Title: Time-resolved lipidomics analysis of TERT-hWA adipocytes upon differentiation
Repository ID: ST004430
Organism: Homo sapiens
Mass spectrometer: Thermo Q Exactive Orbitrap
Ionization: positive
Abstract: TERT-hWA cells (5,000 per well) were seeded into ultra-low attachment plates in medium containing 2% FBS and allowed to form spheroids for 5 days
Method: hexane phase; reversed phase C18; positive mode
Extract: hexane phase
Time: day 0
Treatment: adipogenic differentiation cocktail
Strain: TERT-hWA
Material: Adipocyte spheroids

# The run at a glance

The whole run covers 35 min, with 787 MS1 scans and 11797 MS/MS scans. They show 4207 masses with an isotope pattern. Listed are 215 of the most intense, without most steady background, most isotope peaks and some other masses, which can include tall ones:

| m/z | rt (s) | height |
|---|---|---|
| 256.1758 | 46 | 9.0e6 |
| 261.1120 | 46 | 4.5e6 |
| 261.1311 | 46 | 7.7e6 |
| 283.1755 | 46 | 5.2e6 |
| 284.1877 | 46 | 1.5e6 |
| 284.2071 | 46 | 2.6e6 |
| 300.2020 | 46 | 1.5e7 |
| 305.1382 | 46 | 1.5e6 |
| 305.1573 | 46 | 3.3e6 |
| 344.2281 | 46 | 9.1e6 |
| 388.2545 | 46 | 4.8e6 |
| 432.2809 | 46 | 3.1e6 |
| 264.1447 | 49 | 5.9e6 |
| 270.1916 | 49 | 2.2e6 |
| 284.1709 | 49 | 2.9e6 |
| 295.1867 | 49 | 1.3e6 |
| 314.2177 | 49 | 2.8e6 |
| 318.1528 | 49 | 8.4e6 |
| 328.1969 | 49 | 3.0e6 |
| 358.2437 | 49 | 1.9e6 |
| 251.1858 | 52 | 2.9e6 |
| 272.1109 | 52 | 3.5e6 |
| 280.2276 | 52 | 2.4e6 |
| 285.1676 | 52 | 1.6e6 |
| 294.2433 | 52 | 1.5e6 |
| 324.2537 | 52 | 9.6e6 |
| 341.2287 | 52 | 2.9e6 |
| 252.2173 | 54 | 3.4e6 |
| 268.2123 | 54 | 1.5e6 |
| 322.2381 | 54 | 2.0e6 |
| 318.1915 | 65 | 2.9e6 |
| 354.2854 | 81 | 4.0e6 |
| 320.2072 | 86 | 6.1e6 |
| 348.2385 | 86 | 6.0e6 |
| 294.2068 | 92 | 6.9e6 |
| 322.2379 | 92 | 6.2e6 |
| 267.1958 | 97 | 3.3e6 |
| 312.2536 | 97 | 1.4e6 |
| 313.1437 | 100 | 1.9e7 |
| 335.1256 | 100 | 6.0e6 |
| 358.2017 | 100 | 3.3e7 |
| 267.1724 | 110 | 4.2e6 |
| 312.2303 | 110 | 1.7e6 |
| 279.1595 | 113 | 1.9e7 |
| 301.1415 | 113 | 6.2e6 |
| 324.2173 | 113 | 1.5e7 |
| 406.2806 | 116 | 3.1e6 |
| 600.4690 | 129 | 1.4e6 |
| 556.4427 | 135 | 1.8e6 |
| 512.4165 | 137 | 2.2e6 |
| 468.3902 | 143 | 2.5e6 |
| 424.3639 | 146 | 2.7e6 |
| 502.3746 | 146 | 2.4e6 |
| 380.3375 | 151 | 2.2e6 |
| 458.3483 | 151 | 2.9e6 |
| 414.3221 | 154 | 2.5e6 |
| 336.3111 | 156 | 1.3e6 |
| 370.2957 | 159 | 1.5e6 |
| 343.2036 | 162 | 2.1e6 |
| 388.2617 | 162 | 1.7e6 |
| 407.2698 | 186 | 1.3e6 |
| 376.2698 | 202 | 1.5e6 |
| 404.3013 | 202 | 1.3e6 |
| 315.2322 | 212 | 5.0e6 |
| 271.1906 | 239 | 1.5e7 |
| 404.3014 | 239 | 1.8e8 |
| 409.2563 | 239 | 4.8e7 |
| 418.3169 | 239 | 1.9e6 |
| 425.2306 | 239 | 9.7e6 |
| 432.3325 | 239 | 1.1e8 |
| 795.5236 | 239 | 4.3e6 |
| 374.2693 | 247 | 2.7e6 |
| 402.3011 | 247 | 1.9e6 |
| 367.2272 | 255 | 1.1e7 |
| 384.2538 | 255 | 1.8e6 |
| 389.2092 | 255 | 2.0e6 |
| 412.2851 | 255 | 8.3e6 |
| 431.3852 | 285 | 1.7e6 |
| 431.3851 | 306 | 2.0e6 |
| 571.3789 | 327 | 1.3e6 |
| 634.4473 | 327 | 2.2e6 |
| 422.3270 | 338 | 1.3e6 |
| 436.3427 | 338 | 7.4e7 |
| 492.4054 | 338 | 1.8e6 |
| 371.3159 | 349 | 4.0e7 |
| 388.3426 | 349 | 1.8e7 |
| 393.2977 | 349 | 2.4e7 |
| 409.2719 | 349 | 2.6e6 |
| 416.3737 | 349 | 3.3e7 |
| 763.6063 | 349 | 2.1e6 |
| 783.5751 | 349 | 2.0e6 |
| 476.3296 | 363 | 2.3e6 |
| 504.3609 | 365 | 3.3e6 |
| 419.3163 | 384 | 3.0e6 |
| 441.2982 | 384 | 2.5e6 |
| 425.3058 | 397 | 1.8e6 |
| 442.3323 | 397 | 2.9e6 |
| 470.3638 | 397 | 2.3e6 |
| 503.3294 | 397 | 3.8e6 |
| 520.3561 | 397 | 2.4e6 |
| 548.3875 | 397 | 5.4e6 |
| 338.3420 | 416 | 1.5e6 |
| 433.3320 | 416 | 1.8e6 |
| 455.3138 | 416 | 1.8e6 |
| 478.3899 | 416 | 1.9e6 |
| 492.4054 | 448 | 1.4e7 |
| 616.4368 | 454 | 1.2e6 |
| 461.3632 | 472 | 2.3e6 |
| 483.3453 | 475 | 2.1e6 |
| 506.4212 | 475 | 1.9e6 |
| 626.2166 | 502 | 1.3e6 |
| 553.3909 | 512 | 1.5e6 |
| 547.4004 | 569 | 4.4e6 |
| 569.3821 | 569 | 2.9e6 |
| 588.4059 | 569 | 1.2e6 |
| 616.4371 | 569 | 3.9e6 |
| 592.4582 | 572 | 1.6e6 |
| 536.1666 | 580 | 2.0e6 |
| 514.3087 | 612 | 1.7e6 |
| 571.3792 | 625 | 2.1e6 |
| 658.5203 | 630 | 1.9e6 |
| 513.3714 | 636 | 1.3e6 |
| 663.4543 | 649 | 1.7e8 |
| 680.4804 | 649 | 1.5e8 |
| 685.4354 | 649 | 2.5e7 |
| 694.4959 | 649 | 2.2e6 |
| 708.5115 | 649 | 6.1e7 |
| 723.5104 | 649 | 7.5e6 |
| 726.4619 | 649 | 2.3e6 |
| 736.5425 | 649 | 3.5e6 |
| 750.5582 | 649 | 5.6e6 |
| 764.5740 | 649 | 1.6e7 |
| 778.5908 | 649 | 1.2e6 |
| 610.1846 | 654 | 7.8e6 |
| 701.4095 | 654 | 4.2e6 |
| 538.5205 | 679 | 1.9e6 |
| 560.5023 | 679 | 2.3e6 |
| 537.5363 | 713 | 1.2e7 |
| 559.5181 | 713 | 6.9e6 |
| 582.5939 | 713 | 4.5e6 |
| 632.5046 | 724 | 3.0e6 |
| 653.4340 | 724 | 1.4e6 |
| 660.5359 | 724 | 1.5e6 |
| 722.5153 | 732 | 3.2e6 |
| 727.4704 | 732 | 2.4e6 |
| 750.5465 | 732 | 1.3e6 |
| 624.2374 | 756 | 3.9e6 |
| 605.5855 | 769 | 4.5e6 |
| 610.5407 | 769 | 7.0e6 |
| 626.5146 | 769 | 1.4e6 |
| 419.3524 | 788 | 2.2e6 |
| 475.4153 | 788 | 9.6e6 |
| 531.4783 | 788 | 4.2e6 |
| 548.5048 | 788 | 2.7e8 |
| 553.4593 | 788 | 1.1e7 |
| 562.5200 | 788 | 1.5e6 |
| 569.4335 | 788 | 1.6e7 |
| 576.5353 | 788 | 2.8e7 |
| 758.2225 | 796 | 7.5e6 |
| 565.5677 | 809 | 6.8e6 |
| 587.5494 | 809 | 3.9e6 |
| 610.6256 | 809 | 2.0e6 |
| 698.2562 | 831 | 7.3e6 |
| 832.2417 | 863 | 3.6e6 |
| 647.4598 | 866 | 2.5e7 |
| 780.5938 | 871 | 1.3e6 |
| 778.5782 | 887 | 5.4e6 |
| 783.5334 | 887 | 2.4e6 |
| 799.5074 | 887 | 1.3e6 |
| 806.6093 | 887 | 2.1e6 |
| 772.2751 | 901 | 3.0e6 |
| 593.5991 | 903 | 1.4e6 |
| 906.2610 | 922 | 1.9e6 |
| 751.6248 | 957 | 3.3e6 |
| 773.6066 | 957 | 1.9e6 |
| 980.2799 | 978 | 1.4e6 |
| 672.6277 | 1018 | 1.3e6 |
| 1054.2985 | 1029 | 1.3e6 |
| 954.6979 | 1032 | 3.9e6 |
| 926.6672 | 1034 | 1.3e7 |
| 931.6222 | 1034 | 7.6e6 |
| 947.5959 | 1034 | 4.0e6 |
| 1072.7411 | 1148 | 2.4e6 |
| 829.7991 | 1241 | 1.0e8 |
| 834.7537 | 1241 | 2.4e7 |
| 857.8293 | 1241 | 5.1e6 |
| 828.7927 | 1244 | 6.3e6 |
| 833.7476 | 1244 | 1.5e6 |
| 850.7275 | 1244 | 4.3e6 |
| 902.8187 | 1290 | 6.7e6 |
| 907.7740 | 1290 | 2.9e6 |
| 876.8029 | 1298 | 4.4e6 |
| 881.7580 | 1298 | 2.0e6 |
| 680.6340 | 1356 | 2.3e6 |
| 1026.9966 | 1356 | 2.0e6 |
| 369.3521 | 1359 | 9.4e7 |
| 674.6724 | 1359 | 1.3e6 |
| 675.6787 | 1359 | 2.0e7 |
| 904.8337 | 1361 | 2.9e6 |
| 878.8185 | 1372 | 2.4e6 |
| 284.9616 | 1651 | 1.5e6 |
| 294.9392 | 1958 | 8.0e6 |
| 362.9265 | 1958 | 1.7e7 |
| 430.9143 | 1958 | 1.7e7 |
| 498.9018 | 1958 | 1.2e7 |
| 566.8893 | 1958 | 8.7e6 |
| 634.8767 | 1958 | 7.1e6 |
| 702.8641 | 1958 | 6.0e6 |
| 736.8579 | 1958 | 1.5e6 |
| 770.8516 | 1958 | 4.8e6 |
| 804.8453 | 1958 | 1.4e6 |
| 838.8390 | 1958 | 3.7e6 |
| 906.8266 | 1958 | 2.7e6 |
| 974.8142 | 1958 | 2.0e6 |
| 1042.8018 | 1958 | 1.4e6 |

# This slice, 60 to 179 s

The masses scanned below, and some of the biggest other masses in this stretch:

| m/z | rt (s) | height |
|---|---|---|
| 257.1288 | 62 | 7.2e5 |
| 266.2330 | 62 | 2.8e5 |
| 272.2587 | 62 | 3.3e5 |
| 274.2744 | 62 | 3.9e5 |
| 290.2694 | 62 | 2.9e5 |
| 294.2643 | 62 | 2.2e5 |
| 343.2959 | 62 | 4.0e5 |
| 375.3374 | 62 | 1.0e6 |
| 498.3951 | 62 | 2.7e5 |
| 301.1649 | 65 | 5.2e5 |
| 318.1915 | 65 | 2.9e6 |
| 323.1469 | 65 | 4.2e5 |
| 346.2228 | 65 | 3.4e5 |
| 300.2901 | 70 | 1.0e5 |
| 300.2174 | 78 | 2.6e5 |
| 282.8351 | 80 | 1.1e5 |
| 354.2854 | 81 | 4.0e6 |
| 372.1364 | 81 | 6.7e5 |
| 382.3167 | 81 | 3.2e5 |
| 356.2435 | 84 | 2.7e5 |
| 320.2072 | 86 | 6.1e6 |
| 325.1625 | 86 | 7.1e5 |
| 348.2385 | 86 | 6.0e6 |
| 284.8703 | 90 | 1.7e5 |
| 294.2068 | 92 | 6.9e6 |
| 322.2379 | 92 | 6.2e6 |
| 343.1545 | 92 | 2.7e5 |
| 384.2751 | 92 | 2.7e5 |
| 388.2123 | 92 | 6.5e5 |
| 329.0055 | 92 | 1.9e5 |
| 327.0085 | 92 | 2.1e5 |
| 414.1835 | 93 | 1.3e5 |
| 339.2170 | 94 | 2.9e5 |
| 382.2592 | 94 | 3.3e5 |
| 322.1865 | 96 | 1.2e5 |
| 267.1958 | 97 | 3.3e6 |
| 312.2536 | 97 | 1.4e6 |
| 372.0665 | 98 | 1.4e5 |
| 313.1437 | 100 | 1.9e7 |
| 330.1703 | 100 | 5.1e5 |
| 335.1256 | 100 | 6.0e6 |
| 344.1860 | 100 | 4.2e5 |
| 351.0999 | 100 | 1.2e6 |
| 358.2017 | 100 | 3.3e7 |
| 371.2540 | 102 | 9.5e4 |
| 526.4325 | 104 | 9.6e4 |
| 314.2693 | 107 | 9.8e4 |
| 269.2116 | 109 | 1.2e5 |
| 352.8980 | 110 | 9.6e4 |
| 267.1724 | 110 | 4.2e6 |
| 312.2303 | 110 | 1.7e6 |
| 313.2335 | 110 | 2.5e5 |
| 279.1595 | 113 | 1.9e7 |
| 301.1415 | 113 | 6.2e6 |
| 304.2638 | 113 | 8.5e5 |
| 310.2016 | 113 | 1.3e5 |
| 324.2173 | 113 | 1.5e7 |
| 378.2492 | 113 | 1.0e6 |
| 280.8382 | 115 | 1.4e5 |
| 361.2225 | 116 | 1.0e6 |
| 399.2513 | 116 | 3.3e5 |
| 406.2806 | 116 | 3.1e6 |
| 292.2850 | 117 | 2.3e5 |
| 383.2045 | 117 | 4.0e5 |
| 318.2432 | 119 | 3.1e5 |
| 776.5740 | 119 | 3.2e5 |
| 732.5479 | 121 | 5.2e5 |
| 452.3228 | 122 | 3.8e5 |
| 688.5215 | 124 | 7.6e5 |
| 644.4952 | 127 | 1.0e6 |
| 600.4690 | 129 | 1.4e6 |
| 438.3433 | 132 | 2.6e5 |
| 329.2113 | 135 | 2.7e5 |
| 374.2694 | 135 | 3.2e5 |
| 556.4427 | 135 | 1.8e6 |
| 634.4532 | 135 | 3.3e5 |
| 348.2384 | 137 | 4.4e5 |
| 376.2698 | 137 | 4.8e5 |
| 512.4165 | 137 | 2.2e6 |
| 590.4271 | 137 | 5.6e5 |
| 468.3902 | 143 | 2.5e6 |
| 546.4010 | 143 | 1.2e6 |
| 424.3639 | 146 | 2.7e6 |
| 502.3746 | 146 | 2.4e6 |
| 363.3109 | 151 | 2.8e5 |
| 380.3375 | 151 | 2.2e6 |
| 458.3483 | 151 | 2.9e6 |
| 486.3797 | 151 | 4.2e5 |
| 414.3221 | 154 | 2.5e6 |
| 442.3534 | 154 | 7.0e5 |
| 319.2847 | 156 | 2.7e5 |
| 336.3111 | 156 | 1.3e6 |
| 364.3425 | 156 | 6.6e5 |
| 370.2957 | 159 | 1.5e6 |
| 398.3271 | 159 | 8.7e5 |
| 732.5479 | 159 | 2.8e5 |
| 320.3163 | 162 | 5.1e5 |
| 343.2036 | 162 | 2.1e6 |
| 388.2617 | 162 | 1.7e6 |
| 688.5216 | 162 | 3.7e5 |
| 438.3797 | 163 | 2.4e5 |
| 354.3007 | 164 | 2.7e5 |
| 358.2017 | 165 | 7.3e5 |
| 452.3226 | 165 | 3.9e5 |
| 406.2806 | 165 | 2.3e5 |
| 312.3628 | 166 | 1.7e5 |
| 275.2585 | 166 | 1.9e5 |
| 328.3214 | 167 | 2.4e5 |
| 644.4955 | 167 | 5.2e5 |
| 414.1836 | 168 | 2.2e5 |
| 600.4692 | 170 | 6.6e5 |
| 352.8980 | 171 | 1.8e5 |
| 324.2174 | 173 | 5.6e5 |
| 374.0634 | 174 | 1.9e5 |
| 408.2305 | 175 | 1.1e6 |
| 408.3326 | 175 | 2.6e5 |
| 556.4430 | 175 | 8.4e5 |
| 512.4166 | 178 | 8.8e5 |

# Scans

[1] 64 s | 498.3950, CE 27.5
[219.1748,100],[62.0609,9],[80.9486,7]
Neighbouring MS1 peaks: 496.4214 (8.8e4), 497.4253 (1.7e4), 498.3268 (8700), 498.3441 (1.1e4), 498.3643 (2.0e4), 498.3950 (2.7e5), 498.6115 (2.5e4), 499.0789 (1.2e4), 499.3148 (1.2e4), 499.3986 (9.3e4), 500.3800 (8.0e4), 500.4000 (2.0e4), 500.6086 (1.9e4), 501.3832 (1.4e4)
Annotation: Best ion formula, uncertain: C32H52NO3+. (p = 0.57). Likely class: Benzene and substituted derivatives.
Annotated peaks:
  219.1748: C15H23O+
  62.0609: C2H8NO+

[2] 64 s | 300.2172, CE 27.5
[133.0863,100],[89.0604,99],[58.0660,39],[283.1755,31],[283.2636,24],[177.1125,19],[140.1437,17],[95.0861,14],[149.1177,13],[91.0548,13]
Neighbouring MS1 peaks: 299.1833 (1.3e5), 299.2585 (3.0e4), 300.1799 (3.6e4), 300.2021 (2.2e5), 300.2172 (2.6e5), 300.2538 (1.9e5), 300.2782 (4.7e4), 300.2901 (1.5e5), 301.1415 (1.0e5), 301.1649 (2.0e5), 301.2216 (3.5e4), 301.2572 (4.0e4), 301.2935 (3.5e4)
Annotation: Best ion formula, uncertain: C16H30NO4+. (p = 0.81) The spectrum may be mixed.
Annotated peaks:
  149.1177: C7H17O3+
  95.0861: C7H11+
  91.0548: C7H7+

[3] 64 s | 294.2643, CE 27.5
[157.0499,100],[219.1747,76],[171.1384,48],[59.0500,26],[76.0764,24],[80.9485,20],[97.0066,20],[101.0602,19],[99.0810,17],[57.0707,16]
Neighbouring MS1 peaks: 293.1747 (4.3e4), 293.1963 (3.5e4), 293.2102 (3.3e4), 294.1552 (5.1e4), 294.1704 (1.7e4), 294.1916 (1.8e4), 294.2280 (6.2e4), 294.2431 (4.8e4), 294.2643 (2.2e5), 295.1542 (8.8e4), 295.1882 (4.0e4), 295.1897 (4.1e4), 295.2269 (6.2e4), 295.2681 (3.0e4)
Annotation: Best ion formula, uncertain: C15H36NO4+. The spectrum may be mixed.

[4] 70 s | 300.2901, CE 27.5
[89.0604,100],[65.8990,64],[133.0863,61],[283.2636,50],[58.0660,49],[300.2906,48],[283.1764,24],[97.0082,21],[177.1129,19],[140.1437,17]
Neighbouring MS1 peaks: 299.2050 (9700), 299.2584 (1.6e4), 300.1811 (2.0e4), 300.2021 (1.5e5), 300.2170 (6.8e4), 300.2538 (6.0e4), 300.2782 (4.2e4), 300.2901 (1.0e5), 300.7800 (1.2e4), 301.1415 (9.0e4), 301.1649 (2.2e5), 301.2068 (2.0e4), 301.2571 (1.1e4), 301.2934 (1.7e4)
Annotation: Ion formula C18H38NO2+; adduct and structure open. The spectrum may be mixed.

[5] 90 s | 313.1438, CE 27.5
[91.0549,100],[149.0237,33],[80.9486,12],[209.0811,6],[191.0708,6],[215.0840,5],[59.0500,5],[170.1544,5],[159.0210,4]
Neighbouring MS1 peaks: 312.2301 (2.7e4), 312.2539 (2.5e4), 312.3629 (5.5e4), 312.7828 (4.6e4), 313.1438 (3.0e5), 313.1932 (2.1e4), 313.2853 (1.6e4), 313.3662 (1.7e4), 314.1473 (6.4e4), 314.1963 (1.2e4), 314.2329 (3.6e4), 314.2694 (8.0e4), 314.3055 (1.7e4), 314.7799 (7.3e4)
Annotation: [M+H]+ of C19H20O4; probably Benzyl butyl phthalate, CCCCOC(=O)c1ccccc1C(=O)OCc1ccccc1 or a near isomer. (p = 0.82). Likely class: Benzene and substituted derivatives.
Annotated peaks:
  209.0811: C11H13O4+
  191.0708: C11H11O3+
  149.0237: C8H5O3+
  91.0549: C7H7+
  59.0500: C3H7O+

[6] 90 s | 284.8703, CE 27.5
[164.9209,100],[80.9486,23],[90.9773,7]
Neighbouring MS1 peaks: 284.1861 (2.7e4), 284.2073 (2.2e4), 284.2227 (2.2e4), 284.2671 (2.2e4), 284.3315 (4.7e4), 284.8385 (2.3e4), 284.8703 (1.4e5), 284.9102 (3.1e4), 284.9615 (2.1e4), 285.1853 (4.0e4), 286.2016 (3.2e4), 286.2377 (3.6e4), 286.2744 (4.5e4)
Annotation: Reads as inorganic or metal-containing ion. (p = 0.80) The spectrum may be mixed.

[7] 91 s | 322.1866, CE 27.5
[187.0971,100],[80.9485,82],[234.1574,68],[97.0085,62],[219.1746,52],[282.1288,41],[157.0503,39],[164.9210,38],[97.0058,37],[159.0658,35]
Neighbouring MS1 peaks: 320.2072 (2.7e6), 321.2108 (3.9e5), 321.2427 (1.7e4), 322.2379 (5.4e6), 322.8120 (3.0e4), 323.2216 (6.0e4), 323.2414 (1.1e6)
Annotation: Best ion formula, uncertain: C14H28NO7+. The call may need more than this one scan. Some main peaks are unassigned, so the spectrum may be mixed. The spectrum may be mixed.

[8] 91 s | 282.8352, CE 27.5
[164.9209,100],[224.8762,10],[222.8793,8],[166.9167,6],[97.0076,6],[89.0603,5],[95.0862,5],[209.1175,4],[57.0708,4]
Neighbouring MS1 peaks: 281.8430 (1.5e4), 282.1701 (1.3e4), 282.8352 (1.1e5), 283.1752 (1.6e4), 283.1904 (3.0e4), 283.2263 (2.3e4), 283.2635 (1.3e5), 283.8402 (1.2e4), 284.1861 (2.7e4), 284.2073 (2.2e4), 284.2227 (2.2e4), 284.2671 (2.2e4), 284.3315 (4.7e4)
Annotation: Reads as inorganic or metal-containing ion. (p = 0.80) The spectrum may be mixed.

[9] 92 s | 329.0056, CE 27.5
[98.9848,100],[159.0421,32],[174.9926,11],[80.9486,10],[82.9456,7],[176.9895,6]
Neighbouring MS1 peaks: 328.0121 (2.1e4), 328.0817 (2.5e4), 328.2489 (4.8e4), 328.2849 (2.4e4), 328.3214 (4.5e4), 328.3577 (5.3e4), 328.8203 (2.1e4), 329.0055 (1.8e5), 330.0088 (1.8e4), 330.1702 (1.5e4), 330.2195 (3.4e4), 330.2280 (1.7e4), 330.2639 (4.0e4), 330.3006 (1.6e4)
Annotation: Best ion formula, uncertain: C9H19Cl3O4P+. The selected precursor is its M+2 isotope peak.

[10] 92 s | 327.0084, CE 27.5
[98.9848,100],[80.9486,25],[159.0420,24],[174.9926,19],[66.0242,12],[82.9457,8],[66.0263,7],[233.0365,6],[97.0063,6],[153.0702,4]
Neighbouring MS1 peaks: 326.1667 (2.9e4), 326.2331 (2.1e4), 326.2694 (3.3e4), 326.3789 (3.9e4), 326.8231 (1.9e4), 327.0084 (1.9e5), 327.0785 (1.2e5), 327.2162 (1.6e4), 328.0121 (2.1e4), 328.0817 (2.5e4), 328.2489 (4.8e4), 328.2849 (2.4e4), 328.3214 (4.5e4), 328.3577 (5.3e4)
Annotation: Best ion formula, uncertain: C9H19Cl3O4P+. The spectrum may be mixed.

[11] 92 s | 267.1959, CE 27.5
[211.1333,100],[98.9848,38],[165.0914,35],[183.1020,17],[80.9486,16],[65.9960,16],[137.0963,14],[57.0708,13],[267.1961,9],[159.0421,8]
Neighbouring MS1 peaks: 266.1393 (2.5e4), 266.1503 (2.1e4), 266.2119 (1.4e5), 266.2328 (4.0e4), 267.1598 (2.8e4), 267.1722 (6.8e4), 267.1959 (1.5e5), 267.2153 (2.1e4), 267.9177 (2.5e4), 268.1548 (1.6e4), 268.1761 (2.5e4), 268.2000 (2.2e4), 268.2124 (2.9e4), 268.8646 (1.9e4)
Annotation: Ion C16H27O3+, likely [M+H]+ of C16H26O3; structure open. (p = 0.84) The spectrum may be mixed.
Annotated peaks:
  267.1961: C16H27O3+ (precursor)
  211.1333: C12H19O3+ loss of C4H8
  183.1020: C10H15O3+ loss of C6H12
  165.0914: C10H13O2+
  137.0963: C9H13O+
  57.0708: C4H9+

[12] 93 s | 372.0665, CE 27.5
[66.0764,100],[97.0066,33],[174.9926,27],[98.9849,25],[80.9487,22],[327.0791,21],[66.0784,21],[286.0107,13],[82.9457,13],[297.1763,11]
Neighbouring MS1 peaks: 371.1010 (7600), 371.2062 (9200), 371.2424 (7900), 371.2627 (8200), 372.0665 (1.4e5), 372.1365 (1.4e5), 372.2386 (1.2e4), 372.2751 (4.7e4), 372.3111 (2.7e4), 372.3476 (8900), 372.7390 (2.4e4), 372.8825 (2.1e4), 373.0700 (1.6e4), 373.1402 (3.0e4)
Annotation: Reads as inorganic or metal-containing ion. A better scan would help confirm this. (p = 0.78) The spectrum may be mixed.

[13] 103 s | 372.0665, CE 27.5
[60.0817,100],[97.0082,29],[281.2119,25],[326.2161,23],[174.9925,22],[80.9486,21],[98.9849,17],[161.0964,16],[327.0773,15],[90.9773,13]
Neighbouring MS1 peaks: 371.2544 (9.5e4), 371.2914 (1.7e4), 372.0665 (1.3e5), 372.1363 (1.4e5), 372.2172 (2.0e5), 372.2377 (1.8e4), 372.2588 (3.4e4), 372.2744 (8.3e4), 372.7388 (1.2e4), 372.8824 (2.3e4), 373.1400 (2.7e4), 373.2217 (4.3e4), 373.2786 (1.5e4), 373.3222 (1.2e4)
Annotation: Reads as inorganic or metal-containing ion. A better scan would help confirm this. (p = 0.78) The spectrum may be mixed.

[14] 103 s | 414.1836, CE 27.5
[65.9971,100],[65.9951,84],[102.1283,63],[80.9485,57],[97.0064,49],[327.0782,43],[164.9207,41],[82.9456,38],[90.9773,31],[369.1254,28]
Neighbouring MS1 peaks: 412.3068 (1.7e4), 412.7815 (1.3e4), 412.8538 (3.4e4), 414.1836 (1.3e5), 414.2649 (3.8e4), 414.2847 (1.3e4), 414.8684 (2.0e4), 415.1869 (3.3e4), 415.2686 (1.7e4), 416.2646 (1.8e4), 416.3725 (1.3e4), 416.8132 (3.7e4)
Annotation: Losses from the precursor: C2H7N to 369.1254. Fragments with one fitting formula: 102.1283 C6H16N+.

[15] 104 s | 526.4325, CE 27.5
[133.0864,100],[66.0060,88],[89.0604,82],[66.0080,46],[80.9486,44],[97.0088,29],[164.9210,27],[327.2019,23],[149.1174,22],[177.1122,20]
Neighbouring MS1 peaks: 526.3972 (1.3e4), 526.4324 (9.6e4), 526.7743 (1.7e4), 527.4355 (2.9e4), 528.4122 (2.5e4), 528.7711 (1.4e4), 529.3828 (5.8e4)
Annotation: Ion formula C27H60NO8+; adduct and structure open. A better scan would help confirm this. Some main peaks are unassigned, so the spectrum may be mixed.

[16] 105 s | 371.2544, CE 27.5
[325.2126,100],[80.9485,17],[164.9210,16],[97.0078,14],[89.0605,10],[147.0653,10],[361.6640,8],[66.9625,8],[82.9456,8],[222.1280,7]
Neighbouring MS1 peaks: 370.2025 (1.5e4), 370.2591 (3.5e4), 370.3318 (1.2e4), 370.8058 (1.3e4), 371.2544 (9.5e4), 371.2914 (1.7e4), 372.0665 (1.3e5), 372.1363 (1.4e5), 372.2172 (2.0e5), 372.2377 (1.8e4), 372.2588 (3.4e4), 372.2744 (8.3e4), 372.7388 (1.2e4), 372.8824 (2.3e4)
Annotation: Best ion formula, uncertain: C19H35N2O5+. Another ion of the same compound would help confirm this. (p = 0.77).
Annotated peaks:
  325.2126: C17H29N2O4+ loss of C2H6O
  147.0653: C6H11O4+

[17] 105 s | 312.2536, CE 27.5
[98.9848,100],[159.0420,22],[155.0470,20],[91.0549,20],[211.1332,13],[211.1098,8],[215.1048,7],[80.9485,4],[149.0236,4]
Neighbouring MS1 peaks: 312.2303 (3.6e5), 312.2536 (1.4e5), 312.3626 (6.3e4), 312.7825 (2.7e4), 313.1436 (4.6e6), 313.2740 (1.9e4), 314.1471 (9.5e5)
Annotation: Ion formula C18H34NO3+; adduct and structure open. A better scan would help confirm this. Some main peaks are unassigned, so the spectrum may be mixed. The spectrum may be mixed.

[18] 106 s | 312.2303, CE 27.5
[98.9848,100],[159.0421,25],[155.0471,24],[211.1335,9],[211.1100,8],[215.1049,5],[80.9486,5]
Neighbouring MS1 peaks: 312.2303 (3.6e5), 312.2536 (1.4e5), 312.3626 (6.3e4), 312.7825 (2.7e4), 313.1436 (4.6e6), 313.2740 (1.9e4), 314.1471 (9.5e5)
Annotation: Best ion formula, uncertain: C14H35NO4P+. (p = 0.72). Likely class: Organic phosphoric acids and derivatives.
Possible structures for C14H31O4P [M+NH4]+ (probability):
  dibutyl hexyl phosphate, CCCCCCOP(=O)(OCCCC)OCCCC 11%
  butyl ethyl octyl phosphate, CCCCCCCCOP(=O)(OCC)OCCCC 4%
  something else 85%
Annotated peaks:
  211.1100: C8H20O4P+
  155.0471: C4H12O4P+
  98.9848: H4O4P+

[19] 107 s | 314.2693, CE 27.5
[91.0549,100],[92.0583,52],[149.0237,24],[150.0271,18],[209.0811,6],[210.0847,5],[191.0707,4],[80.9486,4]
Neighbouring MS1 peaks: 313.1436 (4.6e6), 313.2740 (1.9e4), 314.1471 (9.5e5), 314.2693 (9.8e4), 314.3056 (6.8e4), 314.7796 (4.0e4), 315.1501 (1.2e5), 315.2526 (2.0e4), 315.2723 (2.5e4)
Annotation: Tentatively the lipid FA 18:2;O (C18H32O3, [M+NH4]+). A better scan would help confirm this. (p = 0.50) The spectrum may be mixed.
Annotated peaks:
  91.0549: C7H7+

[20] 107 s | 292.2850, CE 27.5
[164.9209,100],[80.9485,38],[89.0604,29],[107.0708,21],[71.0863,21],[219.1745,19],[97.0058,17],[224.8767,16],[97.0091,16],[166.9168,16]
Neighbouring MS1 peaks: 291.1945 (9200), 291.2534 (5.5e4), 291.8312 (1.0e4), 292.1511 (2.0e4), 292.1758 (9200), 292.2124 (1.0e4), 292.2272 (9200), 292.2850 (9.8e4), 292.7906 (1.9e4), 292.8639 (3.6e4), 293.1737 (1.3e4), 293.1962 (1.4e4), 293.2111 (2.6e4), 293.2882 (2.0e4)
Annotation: Ion formula C16H38NO3+; adduct and structure open. A better scan would help confirm this. Some main peaks are unassigned, so the spectrum may be mixed.

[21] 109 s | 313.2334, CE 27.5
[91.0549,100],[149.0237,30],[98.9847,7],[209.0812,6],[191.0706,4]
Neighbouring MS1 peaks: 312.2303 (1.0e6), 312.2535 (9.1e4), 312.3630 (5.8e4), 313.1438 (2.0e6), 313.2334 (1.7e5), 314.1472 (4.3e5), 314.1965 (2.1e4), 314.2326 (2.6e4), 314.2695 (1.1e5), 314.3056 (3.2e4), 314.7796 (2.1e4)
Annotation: Best ion formula, uncertain: C14H35NO4P+. (p = 0.71) Likely class: Organic phosphoric acids and derivatives. The selected precursor is its M+1 isotope peak. The spectrum may be mixed.

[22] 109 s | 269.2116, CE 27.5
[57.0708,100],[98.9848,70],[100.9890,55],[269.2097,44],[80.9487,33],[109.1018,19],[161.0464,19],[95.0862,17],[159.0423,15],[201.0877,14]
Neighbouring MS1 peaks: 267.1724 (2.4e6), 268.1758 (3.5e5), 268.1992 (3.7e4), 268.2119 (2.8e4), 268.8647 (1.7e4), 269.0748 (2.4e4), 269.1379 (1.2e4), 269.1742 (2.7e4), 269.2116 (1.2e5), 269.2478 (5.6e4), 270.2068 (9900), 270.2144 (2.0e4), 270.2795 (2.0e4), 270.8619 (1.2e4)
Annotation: Best ion formula, uncertain: C16H29O3+. The spectrum may be mixed.

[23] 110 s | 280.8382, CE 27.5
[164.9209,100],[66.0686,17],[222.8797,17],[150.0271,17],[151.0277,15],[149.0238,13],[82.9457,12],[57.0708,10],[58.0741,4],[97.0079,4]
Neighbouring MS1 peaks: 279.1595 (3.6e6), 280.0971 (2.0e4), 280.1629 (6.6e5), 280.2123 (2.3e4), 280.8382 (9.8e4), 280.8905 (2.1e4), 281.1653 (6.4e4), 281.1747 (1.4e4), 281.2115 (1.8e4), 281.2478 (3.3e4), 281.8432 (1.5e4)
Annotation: Reads as inorganic or metal-containing ion. (p = 0.80) The spectrum may be mixed.

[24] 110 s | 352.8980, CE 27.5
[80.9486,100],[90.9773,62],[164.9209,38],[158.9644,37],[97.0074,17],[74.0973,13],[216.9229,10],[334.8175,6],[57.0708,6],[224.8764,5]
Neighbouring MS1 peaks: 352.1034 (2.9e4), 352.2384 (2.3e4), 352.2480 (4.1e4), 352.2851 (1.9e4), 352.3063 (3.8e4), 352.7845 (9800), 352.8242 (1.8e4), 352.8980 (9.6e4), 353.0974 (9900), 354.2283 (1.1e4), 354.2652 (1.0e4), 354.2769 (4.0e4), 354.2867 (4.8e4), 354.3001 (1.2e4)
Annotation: Reads as inorganic or metal-containing ion. (p = 0.80)

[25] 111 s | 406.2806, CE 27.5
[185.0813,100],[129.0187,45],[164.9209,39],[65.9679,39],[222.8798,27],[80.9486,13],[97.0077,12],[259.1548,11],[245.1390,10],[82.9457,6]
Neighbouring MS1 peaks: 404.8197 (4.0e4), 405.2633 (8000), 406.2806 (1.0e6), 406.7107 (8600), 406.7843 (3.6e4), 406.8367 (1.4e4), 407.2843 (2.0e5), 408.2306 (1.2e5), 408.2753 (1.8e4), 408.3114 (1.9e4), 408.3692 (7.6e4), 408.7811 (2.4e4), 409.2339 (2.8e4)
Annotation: Tentatively CCCCCCOC(=O)C(O)(CC(=O)OCCCC)CC(=O)OCCCC or a related isomer (C20H36O7, [M+NH4]+). (p = 0.51). Likely class: Carboxylic acids and derivatives.
Possible structures for C20H36O7 [M+NH4]+ (probability):
  CCCCCCOC(=O)C(O)(CC(=O)OCCCC)CC(=O)OCCCC 18%
  CCCCCCOC(=O)CC(O)(CC(=O)OCCCC)C(=O)OCCCC (in silico) 5%
  something else 77%
Annotated peaks:
  259.1548: C13H23O5+
  245.1390: C12H21O5+
  185.0813: C9H13O4+
  129.0187: C5H5O4+

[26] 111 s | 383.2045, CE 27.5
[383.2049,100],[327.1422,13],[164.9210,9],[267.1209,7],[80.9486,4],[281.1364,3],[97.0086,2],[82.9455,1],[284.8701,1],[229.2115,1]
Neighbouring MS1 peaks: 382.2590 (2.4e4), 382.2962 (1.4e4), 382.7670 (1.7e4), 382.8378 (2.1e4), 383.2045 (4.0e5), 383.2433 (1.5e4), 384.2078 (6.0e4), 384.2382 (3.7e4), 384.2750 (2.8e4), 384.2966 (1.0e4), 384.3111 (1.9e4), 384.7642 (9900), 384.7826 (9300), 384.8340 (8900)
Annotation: Likely Tributyl citrate, CCCCOC(=O)CC(O)(CC(=O)OCCCC)C(=O)OCCCC (C18H32O7, [M+Na]+). (p = 0.82). Likely class: Carboxylic acids and derivatives. A better scan would help confirm this.
Possible structures for C18H32O7 [M+Na]+ (probability):
  Tributyl citrate, CCCCOC(=O)CC(O)(CC(=O)OCCCC)C(=O)OCCCC 82%
  tris(2-methylpropyl) 2-hydroxypropane-1,2,3-tricarboxylate, CC(C)COC(=O)CC(O)(CC(=O)OCC(C)C)C(=O)OCC(C)C 5%
  something else 13%
Annotated peaks:
  383.2049: C18H32NaO7+ (precursor)
  327.1422: C14H24NaO7+ loss of C4H8
  281.1364: C13H22NaO5+
  267.1209: C12H20NaO5+

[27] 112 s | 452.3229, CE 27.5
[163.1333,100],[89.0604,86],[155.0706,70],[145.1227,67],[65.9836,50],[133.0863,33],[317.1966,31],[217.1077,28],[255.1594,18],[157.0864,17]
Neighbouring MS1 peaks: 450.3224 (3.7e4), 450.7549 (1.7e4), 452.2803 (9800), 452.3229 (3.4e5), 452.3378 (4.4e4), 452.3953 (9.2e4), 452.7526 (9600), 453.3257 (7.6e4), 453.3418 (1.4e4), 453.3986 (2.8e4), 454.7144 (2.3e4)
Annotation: Likely Bis[2-(2-butoxyethoxy)ethyl] hexandioate, CCCCOCCOCCOC(=O)CCCCC(=O)OCCOCCOCCCC (C22H42O8, [M+NH4]+). (p = 0.71).
Possible structures for C22H42O8 [M+NH4]+ (probability):
  Bis[2-(2-butoxyethoxy)ethyl] hexandioate, CCCCOCCOCCOC(=O)CCCCC(=O)OCCOCCOCCCC 71%
  something else 29%
Annotated peaks:
  217.1077: C10H17O5+
  163.1333: C8H19O3+ (*OCCOCCOCCCC)
  157.0864: C8H13O3+
  155.0706: C8H11O3+
  145.1227: C8H17O2+ (*CCOCCOCCCC)
  133.0863: C6H13O3+
  89.0604: C4H9O2+

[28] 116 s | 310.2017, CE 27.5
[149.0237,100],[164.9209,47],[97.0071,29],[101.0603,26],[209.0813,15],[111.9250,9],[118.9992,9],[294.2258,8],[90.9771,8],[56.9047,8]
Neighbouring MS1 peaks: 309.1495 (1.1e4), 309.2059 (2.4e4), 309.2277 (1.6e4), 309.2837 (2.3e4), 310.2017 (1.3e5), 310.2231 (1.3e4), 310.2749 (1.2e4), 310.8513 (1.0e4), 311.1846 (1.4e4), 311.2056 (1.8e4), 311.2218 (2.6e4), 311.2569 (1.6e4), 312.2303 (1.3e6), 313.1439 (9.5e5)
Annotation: Best ion formula, uncertain: C17H28NO4+. (p = 0.71).
Annotated peaks:
  209.0813: C11H13O4+
  149.0237: C8H5O3+
  101.0603: C5H9O2+

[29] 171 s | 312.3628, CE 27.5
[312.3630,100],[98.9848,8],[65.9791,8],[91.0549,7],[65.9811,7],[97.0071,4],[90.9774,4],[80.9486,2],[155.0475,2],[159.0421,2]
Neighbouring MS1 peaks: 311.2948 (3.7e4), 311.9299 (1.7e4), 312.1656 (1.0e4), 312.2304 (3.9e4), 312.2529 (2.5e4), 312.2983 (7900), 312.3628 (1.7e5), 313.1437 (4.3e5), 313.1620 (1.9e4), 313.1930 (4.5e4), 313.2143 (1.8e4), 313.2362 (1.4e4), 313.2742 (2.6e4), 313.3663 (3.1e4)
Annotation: Fragments with one fitting formula: 91.0549 C7H7+.

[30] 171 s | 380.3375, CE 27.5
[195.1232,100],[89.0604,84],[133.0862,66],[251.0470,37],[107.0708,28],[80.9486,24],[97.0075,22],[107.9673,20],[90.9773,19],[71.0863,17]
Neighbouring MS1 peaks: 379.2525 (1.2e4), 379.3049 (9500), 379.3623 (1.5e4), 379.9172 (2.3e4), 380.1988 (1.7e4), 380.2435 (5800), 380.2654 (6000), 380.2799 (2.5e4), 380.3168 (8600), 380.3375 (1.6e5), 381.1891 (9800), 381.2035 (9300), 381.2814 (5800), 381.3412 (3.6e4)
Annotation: Tentatively 3,6,9,12-Tetraoxatetracosan-1-ol, CCCCCCCCCCCCOCCOCCOCCOCCO or a related isomer (C20H42O5, [M+NH4]+). (p = 0.59). Likely class: Organooxygen compounds.
Annotated peaks:
  195.1232: C8H19O5+
  107.0708: C4H11O3+
  71.0863: C5H11+

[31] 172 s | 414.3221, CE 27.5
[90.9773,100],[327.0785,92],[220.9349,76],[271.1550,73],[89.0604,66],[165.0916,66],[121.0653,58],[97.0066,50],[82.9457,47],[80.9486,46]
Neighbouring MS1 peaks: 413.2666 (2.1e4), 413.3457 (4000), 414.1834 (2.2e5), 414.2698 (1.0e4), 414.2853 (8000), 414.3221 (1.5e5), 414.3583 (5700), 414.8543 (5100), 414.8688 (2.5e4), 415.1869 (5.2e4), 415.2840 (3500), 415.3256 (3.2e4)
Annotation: Best ion formula, uncertain: C23H44NO5+. Some main peaks are unassigned, so the spectrum may be mixed. The spectrum may be mixed.

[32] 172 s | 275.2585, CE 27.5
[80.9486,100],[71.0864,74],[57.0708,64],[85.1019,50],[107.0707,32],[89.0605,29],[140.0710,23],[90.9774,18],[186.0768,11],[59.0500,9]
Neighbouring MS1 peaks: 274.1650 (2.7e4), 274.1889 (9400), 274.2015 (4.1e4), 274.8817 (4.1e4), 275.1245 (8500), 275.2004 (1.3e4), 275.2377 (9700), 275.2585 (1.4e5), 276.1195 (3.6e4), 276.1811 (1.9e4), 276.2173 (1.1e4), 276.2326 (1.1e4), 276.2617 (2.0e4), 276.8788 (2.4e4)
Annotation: Ion formula C16H35O3+; adduct and structure open. (p = 1.00). Likely class: Organooxygen compounds.
Annotated peaks:
  107.0707: C4H11O3+
  85.1019: C6H13+
  71.0864: C5H11+
  59.0500: C3H7O+
  57.0708: C4H9+

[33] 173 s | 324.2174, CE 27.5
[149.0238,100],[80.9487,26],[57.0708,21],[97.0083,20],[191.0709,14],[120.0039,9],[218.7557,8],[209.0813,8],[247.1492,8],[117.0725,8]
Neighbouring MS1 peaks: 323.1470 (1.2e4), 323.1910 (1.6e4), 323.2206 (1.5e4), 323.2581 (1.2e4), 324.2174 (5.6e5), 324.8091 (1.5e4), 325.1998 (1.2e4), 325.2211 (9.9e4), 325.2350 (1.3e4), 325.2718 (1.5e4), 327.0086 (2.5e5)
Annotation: Ion C18H30NO4+, likely [M+NH4]+ of C18H26O4; structure open. (p = 0.81). Likely class: Benzene and substituted derivatives. A better scan would help confirm this.
Annotated peaks:
  209.0813: C11H13O4+
  149.0238: C8H5O3+
  57.0708: C4H9+

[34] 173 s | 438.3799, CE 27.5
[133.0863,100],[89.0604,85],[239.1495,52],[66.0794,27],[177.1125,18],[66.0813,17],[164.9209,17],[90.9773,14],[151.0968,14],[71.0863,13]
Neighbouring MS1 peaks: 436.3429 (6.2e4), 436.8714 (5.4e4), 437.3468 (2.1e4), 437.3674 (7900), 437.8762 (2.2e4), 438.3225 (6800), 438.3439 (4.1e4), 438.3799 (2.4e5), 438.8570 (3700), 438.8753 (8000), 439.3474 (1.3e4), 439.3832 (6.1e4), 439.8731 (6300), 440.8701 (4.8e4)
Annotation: Ion C23H52NO6+, likely [M+NH4]+ of C23H48O6; structure open. (p = 0.85). Likely class: Organooxygen compounds.
Possible structures for C23H48O6 [M+NH4]+ (probability):
  2-[2-[2-[2-(2-tridecoxyethoxy)ethoxy]ethoxy]ethoxy]ethanol, CCCCCCCCCCCCCOCCOCCOCCOCCOCCO 13%
  CCCCCCCCCCCC(C)OCCOCCOCCOCCOCCO (in silico) 8%
  CCCCCCCC(CCCCC)OCCOCCOCCOCCOCCO 3%
  something else 76%
Annotated peaks:
  239.1495: C10H23O6+
  151.0968: C6H15O4+
  71.0863: C5H11+

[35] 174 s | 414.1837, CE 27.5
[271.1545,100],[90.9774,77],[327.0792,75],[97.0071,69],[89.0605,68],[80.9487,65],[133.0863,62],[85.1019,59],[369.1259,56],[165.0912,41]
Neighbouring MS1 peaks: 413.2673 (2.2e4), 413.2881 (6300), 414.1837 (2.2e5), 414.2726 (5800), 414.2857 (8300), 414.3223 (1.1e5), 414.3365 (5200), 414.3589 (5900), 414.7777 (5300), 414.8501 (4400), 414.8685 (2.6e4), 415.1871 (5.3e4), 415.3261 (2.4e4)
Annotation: Losses from the precursor: C2H7N to 369.1259. Fragments with one fitting formula: 133.0863 C6H13O3+.

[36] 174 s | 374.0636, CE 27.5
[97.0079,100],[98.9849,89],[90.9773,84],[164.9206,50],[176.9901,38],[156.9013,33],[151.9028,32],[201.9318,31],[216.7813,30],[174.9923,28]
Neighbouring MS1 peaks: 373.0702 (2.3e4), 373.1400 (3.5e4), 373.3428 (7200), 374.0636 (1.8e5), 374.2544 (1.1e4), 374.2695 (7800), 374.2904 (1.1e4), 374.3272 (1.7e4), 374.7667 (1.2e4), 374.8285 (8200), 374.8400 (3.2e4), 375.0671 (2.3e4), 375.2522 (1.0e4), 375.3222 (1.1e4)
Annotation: Reads as inorganic or metal-containing ion. A better scan would help confirm this. (p = 0.78)

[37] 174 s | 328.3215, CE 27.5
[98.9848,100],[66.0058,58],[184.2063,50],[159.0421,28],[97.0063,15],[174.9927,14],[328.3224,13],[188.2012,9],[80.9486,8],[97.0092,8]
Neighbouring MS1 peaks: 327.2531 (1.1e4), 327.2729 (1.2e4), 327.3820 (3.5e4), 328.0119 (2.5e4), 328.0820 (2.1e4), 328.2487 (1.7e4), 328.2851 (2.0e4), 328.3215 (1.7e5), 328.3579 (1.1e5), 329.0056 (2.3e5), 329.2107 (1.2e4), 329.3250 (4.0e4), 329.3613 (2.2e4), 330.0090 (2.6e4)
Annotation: Best ion formula, uncertain: C20H42NO2+. The spectrum may be mixed.

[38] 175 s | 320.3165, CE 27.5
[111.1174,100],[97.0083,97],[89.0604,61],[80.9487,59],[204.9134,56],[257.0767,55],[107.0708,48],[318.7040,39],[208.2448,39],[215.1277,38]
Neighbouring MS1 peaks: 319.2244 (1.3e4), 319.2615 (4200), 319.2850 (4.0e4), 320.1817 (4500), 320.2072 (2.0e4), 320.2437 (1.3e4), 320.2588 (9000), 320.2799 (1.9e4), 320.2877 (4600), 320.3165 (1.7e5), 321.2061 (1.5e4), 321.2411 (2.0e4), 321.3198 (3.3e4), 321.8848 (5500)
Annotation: Best ion formula, uncertain: C18H42NO3+. A better scan would help confirm this. Some main peaks are unassigned, so the spectrum may be mixed.

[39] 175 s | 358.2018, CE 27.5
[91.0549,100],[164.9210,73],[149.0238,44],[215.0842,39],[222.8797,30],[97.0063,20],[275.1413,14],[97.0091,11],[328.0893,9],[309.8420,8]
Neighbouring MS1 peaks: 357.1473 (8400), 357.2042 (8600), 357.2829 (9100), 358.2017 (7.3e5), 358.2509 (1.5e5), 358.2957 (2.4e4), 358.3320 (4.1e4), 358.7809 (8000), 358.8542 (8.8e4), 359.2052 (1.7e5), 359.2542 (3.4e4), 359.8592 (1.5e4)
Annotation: Best ion formula, uncertain: C21H28NO4+. The call may need more than this one scan. Some main peaks are unassigned, so the spectrum may be mixed.

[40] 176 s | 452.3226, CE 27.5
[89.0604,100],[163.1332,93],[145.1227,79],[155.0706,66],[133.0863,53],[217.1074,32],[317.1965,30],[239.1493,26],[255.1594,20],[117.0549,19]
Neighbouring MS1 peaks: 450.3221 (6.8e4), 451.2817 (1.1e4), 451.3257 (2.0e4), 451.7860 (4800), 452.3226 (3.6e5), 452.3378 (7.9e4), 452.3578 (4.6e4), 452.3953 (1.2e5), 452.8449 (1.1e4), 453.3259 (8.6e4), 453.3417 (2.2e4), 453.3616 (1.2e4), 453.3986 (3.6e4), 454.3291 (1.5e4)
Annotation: Likely Bis[2-(2-butoxyethoxy)ethyl] hexandioate, CCCCOCCOCCOC(=O)CCCCC(=O)OCCOCCOCCCC (C22H42O8, [M+NH4]+). (p = 0.72).
Possible structures for C22H42O8 [M+NH4]+ (probability):
  Bis[2-(2-butoxyethoxy)ethyl] hexandioate, CCCCOCCOCCOC(=O)CCCCC(=O)OCCOCCOCCCC 72%
  something else 28%
Annotated peaks:
  239.1493: C10H23O6+
  217.1074: C10H17O5+
  163.1332: C8H19O3+ (*OCCOCCOCCCC)
  155.0706: C8H11O3+
  145.1227: C8H17O2+ (*CCOCCOCCCC)
  133.0863: C6H13O3+
  117.0549: C5H9O3+
  89.0604: C4H9O2+

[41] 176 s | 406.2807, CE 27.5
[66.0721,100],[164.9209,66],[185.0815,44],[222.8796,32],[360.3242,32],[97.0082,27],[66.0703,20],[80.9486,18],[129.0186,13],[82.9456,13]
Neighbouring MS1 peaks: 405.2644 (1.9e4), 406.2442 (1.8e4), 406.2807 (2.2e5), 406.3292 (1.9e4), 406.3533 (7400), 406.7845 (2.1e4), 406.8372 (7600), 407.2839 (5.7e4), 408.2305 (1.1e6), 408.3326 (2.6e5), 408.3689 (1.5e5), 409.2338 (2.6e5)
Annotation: Best ion formula, uncertain: C20H40NO7+. The call may need more than this one scan. Some main peaks are unassigned, so the spectrum may be mixed.

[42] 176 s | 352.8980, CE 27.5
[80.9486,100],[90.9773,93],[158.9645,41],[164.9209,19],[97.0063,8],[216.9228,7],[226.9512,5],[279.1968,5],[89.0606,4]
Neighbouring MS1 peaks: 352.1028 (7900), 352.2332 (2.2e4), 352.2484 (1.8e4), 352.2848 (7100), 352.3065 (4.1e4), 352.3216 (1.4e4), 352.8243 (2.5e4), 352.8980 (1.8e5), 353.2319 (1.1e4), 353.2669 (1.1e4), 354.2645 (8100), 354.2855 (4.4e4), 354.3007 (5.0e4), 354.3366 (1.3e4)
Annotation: Reads as inorganic or metal-containing ion. (p = 0.80)

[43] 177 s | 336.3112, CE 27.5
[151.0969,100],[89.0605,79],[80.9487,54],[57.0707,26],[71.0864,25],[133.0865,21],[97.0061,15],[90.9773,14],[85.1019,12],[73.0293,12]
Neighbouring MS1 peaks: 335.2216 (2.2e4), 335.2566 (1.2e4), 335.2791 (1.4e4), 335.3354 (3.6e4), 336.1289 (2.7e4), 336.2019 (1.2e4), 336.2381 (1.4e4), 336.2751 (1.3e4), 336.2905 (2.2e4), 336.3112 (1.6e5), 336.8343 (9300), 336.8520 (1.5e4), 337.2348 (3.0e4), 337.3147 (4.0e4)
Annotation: [M+NH4]+ of C18H38O4; probably Triethylene Glycol Monododecyl Ether, CCCCCCCCCCCCOCCOCCOCCO or a near isomer. (p = 0.74). Likely class: Organooxygen compounds.
Annotated peaks:
  151.0969: C6H15O4+
  85.1019: C6H13+
  73.0293: C3H5O2+
  71.0864: C5H11+
  57.0707: C4H9+

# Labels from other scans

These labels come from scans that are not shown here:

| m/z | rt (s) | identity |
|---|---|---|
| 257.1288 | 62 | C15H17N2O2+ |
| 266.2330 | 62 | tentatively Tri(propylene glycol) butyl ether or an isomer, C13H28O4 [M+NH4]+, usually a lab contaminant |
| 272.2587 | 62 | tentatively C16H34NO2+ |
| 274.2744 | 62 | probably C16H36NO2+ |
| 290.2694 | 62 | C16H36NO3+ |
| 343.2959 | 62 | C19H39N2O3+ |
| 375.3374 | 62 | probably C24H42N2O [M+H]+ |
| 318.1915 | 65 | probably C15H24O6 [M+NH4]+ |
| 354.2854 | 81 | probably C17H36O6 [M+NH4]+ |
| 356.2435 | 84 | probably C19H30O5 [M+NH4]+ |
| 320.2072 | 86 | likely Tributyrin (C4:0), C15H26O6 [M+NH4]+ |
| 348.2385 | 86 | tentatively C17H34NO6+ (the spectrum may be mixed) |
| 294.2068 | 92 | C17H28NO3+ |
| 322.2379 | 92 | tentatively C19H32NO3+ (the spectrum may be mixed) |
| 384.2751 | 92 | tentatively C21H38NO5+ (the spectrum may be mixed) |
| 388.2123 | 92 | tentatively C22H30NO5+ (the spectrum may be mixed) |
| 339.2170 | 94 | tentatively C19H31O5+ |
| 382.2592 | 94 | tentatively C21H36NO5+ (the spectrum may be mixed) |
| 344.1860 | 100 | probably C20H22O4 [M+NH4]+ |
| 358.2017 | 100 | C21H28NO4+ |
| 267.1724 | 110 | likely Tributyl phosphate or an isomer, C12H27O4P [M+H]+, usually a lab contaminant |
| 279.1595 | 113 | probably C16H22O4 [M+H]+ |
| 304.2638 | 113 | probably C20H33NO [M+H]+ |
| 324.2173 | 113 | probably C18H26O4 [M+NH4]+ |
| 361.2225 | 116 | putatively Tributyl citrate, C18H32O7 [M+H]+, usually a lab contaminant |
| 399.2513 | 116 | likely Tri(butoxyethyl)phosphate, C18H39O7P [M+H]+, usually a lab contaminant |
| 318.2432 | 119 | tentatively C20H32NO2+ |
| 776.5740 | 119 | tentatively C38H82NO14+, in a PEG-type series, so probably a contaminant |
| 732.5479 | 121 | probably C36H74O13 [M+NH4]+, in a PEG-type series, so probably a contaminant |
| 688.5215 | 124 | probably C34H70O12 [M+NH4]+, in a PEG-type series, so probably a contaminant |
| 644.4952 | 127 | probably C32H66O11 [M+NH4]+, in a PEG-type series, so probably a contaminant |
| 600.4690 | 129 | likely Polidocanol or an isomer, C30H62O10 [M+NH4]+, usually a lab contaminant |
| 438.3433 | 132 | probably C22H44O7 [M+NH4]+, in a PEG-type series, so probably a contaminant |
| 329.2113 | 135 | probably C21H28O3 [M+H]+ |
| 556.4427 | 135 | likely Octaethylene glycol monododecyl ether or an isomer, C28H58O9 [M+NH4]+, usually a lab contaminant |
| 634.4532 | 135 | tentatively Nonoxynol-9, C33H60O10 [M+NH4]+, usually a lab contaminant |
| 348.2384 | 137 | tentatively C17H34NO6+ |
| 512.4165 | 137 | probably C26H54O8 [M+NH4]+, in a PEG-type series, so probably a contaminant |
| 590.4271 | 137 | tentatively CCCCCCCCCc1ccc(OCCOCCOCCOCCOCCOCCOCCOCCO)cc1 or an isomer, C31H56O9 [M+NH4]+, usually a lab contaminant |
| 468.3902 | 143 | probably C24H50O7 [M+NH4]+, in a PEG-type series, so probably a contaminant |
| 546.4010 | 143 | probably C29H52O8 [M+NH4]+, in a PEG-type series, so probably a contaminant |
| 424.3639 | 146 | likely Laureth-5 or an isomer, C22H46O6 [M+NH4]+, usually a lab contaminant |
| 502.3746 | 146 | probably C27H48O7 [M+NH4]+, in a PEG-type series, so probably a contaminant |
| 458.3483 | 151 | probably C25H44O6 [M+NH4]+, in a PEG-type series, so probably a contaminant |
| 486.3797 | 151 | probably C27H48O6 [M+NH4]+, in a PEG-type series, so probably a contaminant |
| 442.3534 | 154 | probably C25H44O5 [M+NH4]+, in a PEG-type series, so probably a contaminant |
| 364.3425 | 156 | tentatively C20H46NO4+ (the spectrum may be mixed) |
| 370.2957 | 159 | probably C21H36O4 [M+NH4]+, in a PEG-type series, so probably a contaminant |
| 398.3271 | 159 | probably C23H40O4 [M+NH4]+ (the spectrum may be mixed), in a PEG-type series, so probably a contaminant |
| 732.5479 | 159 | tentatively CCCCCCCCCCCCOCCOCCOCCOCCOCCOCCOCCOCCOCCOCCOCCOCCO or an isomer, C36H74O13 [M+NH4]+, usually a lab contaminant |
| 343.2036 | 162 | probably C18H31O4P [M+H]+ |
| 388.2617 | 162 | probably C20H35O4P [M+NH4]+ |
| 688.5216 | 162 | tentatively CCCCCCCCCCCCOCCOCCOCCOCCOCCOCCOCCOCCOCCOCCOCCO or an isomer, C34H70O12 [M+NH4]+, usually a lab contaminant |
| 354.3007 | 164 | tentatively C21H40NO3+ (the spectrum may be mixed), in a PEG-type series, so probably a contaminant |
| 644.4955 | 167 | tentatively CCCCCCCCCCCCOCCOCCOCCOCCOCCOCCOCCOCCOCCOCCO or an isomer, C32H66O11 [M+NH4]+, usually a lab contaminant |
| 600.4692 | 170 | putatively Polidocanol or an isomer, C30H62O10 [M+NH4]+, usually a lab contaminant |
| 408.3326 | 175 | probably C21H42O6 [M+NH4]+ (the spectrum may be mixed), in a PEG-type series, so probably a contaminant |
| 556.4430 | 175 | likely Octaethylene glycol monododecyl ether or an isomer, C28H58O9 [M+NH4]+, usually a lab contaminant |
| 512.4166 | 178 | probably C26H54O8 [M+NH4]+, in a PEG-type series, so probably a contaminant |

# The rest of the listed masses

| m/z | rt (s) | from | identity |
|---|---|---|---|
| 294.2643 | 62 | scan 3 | tentatively C15H36NO4+ (the spectrum may be mixed) |
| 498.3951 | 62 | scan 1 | tentatively C32H52NO3+ |
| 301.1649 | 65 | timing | probably [M+H]+ of the molecule that gives 318.1915 (C15H24O6) |
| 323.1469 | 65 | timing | probably [M+Na]+ of the molecule that gives 318.1915 (C15H24O6) |
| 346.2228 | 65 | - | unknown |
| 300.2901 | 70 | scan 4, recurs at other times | probably C18H38NO2+ (the spectrum may be mixed) (perhaps background, or a peak's tail) |
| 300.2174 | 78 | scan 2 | tentatively C16H30NO4+ (the spectrum may be mixed) |
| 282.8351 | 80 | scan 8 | probably an inorganic or metal-containing ion |
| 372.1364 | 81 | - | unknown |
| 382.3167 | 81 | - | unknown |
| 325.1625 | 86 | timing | probably [M+Na]+ of the molecule that gives 320.2072 (likely Tributyrin (C4:0)) |
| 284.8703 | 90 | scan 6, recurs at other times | probably an inorganic or metal-containing ion (perhaps background, or a peak's tail) |
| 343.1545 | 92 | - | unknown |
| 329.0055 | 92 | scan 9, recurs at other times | perhaps an isotope peak of C9H19Cl3O4P+ (perhaps background, or a peak's tail) |
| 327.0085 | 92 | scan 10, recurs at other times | tentatively C9H19Cl3O4P+ (the spectrum may be mixed) (perhaps background, or a peak's tail) |
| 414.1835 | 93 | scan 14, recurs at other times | unknown (perhaps background, or a peak's tail) |
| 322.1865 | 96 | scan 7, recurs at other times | tentatively C14H28NO7+ (the spectrum may be mixed) (perhaps background, or a peak's tail) |
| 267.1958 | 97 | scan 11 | probably C16H26O3 [M+H]+ (the spectrum may be mixed) |
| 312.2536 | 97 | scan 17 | probably C18H34NO3+ (the spectrum may be mixed) |
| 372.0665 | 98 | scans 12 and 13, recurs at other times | probably an inorganic or metal-containing ion (perhaps background, or a peak's tail) |
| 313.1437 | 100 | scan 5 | likely Benzyl butyl phthalate or an isomer, C19H20O4 [M+H]+, usually a lab contaminant |
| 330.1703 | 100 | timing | probably [M+NH4]+ of the molecule that gives 313.1437 (likely Benzyl butyl phthalate or an isomer), usually a lab contaminant |
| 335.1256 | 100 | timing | probably [M+Na]+ of the molecule that gives 313.1437 (likely Benzyl butyl phthalate or an isomer), usually a lab contaminant |
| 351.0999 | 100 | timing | probably [M+K]+ of the molecule that gives 313.1437 (likely Benzyl butyl phthalate or an isomer), usually a lab contaminant |
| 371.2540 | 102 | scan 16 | tentatively C19H35N2O5+ |
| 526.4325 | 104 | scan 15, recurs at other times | probably C27H60NO8+ (the spectrum may be mixed) (perhaps background, or a peak's tail) |
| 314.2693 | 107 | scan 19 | tentatively FA 18:2;O, C18H32O3 [M+NH4]+ (the spectrum may be mixed) |
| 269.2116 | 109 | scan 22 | tentatively C16H29O3+ (the spectrum may be mixed) |
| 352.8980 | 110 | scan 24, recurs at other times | probably an inorganic or metal-containing ion (perhaps background, or a peak's tail) |
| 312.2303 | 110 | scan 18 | tentatively C14H35NO4P+ |
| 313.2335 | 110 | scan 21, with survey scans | probably an isotope peak of 312.2303 |
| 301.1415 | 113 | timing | probably [M+Na]+ of the molecule that gives 279.1595 (C16H22O4) |
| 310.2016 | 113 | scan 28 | tentatively C17H28NO4+ |
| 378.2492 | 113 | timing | probably [M+NH4]+ of the molecule that gives 361.2225 (putatively Tributyl citrate), usually a lab contaminant |
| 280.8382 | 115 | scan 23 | probably an inorganic or metal-containing ion |
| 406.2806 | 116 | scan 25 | tentatively CCCCCCOC(=O)C(O)(CC(=O)OCCCC)CC(=O)OCCCC or an isomer, C20H36O7 [M+NH4]+, usually a lab contaminant |
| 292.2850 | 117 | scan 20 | probably C16H38NO3+ (the spectrum may be mixed) |
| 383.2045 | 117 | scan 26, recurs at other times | likely Tributyl citrate, C18H32O7 [M+Na]+, usually a lab contaminant (perhaps background, or a peak's tail) |
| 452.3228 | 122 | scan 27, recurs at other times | likely Bis[2-(2-butoxyethoxy)ethyl] hexandioate, C22H42O8 [M+NH4]+, usually a lab contaminant (perhaps background, or a peak's tail) |
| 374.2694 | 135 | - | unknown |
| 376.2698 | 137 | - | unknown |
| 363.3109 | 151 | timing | probably [M+H]+ of the molecule that gives 380.3375 (tentatively 3,6,9,12-Tetraoxatetracosan-1-ol or an isomer), usually a lab contaminant |
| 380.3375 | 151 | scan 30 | tentatively 3,6,9,12-Tetraoxatetracosan-1-ol or an isomer, C20H42O5 [M+NH4]+, usually a lab contaminant |
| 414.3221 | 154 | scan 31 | tentatively C23H44NO5+ (the spectrum may be mixed), in a PEG-type series, so probably a contaminant |
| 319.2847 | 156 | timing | probably [M+H]+ of the molecule that gives 336.3111 (likely Triethylene Glycol Monododecyl Ether or an isomer), usually a lab contaminant |
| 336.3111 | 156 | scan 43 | likely Triethylene Glycol Monododecyl Ether or an isomer, C18H38O4 [M+NH4]+, usually a lab contaminant |
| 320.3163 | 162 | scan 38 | tentatively C18H42NO3+ (the spectrum may be mixed) |
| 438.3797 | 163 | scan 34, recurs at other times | probably C23H48O6 [M+NH4]+ (perhaps background, or a peak's tail) |
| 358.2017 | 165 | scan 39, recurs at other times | tentatively C21H28NO4+ (the spectrum may be mixed) (perhaps background, or a peak's tail) |
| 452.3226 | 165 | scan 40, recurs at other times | likely Bis[2-(2-butoxyethoxy)ethyl] hexandioate, C22H42O8 [M+NH4]+, usually a lab contaminant (perhaps background, or a peak's tail) |
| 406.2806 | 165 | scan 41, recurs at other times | tentatively C20H40NO7+ (the spectrum may be mixed) (perhaps background, or a peak's tail) |
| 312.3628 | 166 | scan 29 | unknown |
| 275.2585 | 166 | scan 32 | C16H35O3+ |
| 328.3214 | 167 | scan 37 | tentatively C20H42NO2+ (the spectrum may be mixed) |
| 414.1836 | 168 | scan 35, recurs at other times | unknown (perhaps background, or a peak's tail) |
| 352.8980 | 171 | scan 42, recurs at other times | probably an inorganic or metal-containing ion (perhaps background, or a peak's tail) |
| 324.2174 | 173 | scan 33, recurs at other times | probably C18H26O4 [M+NH4]+ (perhaps background, or a peak's tail) |
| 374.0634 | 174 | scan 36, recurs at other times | probably an inorganic or metal-containing ion (perhaps background, or a peak's tail) |
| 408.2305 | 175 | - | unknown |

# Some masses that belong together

- At 65 s, 3 masses probably come from one molecule, C15H24O6: 318.1915 [M+NH4]+, 301.1649 [M+H]+ and 323.1469 [M+Na]+.
- At 86 s, 2 masses probably come from one molecule, likely Tributyrin (C4:0) (C15H26O6): 320.2072 [M+NH4]+ and 325.1625 [M+Na]+.
- At 100 s, 4 masses probably come from one molecule, likely Benzyl butyl phthalate or an isomer (C19H20O4), usually a lab contaminant: 313.1437 [M+H]+, 335.1256 [M+Na]+, 330.1703 [M+NH4]+ and 351.0999 [M+K]+.
- At 113 s, 2 masses probably come from one molecule, C16H22O4: 279.1595 [M+H]+ and 301.1415 [M+Na]+.
- At 116 s, 2 masses probably come from one molecule, putatively Tributyl citrate (C18H32O7), usually a lab contaminant: 361.2225 [M+H]+ and 378.2492 [M+NH4]+.
- At 151 s, 2 masses probably come from one molecule, tentatively 3,6,9,12-Tetraoxatetracosan-1-ol or an isomer (C20H42O5), usually a lab contaminant: 380.3375 [M+NH4]+ and 363.3109 [M+H]+.
- At 156 s, 2 masses probably come from one molecule, likely Triethylene Glycol Monododecyl Ether or an isomer (C18H38O4), usually a lab contaminant: 336.3111 [M+NH4]+ and 319.2847 [M+H]+.